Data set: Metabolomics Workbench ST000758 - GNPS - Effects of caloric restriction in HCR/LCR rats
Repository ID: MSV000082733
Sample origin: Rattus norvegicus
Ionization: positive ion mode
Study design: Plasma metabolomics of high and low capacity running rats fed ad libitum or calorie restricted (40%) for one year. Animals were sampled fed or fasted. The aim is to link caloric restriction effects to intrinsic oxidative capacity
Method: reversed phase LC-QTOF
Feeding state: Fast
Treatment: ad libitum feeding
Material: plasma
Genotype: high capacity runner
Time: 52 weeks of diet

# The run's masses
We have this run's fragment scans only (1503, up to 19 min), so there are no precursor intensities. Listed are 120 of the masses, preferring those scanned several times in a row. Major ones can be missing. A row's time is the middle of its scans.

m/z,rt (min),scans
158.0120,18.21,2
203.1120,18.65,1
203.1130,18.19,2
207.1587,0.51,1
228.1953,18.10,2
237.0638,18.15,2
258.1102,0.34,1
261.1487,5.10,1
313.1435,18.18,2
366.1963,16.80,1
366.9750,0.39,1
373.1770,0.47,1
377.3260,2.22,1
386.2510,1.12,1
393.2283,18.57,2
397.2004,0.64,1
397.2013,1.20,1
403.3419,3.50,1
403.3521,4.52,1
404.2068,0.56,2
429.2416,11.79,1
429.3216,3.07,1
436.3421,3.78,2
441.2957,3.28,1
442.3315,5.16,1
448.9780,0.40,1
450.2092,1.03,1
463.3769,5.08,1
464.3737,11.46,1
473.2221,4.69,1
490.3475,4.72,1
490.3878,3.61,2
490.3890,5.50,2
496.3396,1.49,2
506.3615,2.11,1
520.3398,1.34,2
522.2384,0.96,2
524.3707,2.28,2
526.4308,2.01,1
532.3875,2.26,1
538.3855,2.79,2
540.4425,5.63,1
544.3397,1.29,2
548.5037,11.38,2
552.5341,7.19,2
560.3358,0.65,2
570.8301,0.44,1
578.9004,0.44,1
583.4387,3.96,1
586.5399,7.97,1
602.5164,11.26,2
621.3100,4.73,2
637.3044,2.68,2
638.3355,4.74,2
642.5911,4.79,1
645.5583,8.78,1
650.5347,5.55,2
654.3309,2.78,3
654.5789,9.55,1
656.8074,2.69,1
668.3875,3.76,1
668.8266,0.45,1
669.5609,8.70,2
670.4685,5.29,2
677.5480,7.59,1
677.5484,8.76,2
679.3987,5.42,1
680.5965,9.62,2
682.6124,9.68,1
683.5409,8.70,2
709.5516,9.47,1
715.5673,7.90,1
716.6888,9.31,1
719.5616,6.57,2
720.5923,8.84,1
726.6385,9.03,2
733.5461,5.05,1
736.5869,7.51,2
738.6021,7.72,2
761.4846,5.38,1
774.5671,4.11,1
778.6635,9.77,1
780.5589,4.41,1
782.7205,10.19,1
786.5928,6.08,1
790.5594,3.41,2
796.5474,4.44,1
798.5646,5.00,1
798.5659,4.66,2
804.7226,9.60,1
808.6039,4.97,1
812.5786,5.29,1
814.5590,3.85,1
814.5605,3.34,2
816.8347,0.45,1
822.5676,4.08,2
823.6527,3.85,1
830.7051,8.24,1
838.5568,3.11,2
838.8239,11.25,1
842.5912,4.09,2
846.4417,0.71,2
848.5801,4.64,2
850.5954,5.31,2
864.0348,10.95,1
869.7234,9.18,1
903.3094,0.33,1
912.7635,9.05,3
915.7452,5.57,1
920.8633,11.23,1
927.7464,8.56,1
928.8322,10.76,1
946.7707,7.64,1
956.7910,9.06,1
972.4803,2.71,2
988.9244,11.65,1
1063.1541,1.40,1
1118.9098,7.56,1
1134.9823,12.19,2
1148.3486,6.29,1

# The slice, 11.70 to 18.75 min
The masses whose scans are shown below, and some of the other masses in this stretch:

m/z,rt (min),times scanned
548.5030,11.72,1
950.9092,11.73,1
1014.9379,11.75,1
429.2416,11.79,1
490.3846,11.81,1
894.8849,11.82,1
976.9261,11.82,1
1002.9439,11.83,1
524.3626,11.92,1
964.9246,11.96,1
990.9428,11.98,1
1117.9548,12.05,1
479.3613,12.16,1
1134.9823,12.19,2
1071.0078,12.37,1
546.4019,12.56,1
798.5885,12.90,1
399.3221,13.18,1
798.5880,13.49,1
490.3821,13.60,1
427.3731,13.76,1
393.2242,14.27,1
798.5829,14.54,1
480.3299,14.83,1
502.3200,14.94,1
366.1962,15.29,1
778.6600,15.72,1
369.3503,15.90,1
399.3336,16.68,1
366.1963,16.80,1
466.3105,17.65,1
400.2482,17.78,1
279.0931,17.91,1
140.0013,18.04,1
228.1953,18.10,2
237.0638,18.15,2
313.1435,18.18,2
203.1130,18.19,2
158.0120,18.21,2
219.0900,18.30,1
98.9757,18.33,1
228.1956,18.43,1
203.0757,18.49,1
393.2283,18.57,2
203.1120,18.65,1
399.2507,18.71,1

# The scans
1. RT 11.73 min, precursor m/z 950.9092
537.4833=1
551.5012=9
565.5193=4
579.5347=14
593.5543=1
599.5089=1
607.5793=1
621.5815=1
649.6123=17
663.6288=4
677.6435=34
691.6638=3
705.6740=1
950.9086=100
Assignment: Lipid: TG 57:0 (C60H116O6, [M+NH4]+). Only the total of carbons and double bonds is known.
Peak formulas, by exact mass:
- 950.9086 precursor
- 691.6638 C45H87O4+
- 677.6435 C44H85O4+
- 663.6288 C43H83O4+
- 649.6123 C42H81O4+
- 579.5347 C37H71O4+
- 565.5193 C36H69O4+
- 551.5012 C35H67O4+

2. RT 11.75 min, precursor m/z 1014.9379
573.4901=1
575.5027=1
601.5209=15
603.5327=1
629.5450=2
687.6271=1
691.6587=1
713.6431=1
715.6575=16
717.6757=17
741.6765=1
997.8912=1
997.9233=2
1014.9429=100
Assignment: Level 3: TG 62:3 | C65H120O6 | [M+NH4]+.
Peak formulas, by exact mass:
- 1014.9429 precursor
- 997.9233 C65H121O6+ (NH3 lost)
- 741.6765 C49H89O4+
- 717.6757 C47H89O4+
- 715.6575 C47H87O4+
- 713.6431 C47H85O4+
- 687.6271 C45H83O4+
- 603.5327 C39H71O4+
- 601.5209 C39H69O4+
- 575.5027 C37H67O4+

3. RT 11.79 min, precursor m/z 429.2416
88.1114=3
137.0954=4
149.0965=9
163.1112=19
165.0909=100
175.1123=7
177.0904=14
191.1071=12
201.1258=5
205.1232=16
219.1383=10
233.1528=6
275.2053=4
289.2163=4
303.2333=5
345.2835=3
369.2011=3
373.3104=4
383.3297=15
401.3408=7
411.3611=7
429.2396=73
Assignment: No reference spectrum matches. Formula candidates: C21H37N2O5S+ 0.10.

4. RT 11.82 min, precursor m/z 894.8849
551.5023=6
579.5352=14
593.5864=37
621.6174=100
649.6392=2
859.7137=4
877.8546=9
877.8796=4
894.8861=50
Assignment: Tentative composition C57H116NO5+.
Peak formulas, by exact mass:
- 894.8861 precursor
- 877.8546 C57H113O5+ (NH3 lost)
- 621.6174 C41H81O3+
- 593.5864 C39H77O3+

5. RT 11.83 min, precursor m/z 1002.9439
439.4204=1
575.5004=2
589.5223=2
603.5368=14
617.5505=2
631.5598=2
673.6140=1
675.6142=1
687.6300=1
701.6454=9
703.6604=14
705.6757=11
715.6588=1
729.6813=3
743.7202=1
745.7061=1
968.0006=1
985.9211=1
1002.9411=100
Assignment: triacylglycerol; TG 61:2; C64H120O6; [M+NH4]+. Only the total of carbons and double bonds is known.
Peak formulas, by exact mass:
- 1002.9411 precursor
- 985.9211 C64H121O6+ (NH3 lost)
- 745.7061 C49H93O4+
- 729.6813 C48H89O4+
- 715.6588 C47H87O4+
- 705.6757 C46H89O4+
- 703.6604 C46H87O4+
- 701.6454 C46H85O4+
- 687.6300 C45H83O4+
- 673.6140 C44H81O4+
- 617.5505 C40H73O4+
- 603.5368 C39H71O4+
- 589.5223 C38H69O4+

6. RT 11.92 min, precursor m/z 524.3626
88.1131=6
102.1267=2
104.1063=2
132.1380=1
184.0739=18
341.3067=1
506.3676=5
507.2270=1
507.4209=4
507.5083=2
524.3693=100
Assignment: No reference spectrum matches. Formula: undetermined. Fragments with one fitting formula: 104.1063 C5H14NO+, 88.1131 C5H14N+.

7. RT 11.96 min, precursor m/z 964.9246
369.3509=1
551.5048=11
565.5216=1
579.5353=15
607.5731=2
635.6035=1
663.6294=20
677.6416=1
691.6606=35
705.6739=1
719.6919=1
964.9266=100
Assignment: triacylglycerol; TG 58:0; C61H118O6; [M+NH4]+.
Peak formulas, by exact mass:
- 964.9266 precursor
- 691.6606 C45H87O4+
- 663.6294 C43H83O4+
- 579.5353 C37H71O4+
- 551.5048 C35H67O4+

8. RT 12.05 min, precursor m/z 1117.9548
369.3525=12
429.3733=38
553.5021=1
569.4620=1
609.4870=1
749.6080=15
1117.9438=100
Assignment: Tentative composition C71H130KO6+.
Peak formulas, by exact mass:
- 1117.9438 precursor
- 749.6080 C44H86KO6+
- 429.3733 C29H49O2+
- 369.3525 C27H45+

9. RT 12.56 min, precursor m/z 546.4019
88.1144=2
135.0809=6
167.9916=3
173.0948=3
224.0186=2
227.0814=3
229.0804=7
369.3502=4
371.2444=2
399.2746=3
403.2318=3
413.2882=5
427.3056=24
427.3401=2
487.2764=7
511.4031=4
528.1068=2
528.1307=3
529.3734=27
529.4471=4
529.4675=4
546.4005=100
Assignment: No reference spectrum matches. Formula candidates: C29H56NO8+ 0.22.

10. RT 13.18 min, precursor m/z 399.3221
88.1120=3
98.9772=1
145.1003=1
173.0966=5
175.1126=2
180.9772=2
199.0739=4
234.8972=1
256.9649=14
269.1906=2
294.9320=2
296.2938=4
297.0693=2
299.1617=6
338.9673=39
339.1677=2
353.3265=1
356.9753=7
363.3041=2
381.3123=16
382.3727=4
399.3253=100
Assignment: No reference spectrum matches. Formula: undetermined. Losses from the precursor: H2O to 381.3123. Fragments with one fitting formula: 88.1120 C5H14N+.

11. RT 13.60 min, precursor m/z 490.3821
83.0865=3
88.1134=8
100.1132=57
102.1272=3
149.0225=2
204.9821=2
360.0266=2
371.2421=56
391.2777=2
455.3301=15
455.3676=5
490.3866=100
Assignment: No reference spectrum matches. Formula: undetermined. Fragments with one fitting formula: 102.1272 C6H16N+, 100.1132 C6H14N+, 88.1134 C5H14N+.

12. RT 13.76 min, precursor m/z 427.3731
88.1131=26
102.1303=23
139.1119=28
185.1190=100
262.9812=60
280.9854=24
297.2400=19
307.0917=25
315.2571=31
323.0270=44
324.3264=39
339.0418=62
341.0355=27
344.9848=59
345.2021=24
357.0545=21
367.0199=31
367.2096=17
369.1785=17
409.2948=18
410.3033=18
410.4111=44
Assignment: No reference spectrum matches. Formula: undetermined. Fragments with one fitting formula: 88.1131 C5H14N+.

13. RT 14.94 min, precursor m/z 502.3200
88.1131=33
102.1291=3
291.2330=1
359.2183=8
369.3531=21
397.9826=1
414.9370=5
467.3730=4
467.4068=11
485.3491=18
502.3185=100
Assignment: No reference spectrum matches. Formula: undetermined. Fragments with one fitting formula: 102.1291 C6H16N+, 88.1131 C5H14N+.

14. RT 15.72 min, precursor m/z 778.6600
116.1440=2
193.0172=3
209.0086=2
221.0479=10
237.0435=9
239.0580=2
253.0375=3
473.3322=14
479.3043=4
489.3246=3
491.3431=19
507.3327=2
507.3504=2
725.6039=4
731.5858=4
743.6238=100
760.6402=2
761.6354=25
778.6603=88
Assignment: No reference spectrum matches. Formula: undetermined. Losses from the precursor: NH3 to 761.6354, H2O + NH3 to 743.6238.

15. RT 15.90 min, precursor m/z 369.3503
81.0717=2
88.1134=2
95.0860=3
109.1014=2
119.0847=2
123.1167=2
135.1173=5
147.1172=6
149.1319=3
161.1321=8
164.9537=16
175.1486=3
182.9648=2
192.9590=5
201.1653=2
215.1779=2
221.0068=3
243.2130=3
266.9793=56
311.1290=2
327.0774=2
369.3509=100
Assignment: Tentative composition C27H45+. This spectrum alone may not be enough to confirm it.

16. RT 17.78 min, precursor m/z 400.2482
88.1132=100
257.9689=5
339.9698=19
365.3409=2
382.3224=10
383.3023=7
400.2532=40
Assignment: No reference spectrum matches. Formula candidates: C24H34NO4+ 0.18. Fragments with one fitting formula: 88.1132 C5H14N+.

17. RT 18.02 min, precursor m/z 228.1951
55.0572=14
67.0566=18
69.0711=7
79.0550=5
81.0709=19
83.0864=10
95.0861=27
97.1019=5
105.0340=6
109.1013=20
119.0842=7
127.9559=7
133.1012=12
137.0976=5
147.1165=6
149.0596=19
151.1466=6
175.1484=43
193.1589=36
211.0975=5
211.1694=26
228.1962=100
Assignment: Composition C13H26NO2+; not identified further. Confidence 1.00.
Peak formulas, by exact mass:
- 228.1962 precursor
- 211.1694 C13H23O2+ (NH3 lost)
- 193.1589 C13H21O+ (H2O + NH3 lost)
- 175.1484 C13H19+ (2 H2O + NH3 lost)
- 147.1165 C11H15+
- 133.1012 C10H13+
- 109.1013 C8H13+ (C5H13NO2 lost)
- 97.1019 C7H13+ (C6H13NO2 lost)
- 95.0861 C7H11+ (C6H15NO2 lost)
- 83.0864 C6H11+ (C7H15NO2 lost)
- 81.0709 C6H9+ (C7H17NO2 lost)
- 79.0550 C6H7+
- 69.0711 C5H9+ (C8H17NO2 lost)

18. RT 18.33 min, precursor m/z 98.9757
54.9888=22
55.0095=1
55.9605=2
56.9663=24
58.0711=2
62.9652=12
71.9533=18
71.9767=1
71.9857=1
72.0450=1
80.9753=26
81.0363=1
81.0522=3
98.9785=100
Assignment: Likely inorganic or metal-containing ion. Confidence 0.80.

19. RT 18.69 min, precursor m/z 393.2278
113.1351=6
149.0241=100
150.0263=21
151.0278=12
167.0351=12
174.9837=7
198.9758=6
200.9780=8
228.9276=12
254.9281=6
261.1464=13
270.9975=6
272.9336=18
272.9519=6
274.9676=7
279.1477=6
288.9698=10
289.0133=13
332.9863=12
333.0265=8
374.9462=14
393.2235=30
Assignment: Ion C22H33O6+, likely [M+H]+ of C22H32O6; structure open.

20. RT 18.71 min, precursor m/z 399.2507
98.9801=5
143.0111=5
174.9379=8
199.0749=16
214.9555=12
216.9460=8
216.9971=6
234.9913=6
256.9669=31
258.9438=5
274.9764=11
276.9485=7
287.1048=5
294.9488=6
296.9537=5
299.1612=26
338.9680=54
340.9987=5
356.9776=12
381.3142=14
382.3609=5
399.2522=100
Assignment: Tentative composition C18H40O7P+.

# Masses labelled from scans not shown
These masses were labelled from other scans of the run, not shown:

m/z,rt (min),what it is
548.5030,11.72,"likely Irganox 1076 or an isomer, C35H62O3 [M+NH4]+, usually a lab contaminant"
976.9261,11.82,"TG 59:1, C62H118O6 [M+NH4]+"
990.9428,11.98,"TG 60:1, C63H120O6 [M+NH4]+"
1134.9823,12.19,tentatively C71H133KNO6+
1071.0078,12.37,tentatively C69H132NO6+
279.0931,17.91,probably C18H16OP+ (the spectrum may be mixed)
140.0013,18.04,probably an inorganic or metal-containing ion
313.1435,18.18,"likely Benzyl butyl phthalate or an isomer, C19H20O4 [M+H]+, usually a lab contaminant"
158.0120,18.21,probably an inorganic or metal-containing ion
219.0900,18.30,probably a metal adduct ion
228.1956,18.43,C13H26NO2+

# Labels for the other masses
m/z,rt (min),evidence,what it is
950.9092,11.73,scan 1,"TG 57:0, C60H116O6 [M+NH4]+"
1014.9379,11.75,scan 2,"TG 62:3, C65H120O6 [M+NH4]+"
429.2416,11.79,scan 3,no label
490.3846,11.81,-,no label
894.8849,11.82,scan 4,tentatively C57H116NO5+
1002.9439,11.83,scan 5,"TG 61:2, C64H120O6 [M+NH4]+"
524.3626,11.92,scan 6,no label
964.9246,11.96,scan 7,"TG 58:0, C61H118O6 [M+NH4]+"
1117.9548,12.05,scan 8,tentatively C71H130KO6+
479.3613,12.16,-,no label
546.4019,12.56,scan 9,no label
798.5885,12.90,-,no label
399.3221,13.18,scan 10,no label
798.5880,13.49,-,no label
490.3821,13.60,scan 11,no label
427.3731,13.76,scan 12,no label
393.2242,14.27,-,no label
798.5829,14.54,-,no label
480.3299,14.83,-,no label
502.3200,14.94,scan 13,no label
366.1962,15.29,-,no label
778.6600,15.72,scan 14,no label
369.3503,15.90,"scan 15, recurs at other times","tentatively C27H45+ (perhaps background, or a peak's tail)"
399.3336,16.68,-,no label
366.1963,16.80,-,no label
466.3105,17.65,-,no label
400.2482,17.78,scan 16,no label
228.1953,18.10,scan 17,C13H26NO2+
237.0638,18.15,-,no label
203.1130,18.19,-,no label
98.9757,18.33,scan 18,probably an inorganic or metal-containing ion
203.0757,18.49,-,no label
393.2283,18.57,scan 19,probably C22H32O6 [M+H]+
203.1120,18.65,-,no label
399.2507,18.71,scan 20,tentatively C18H40O7P+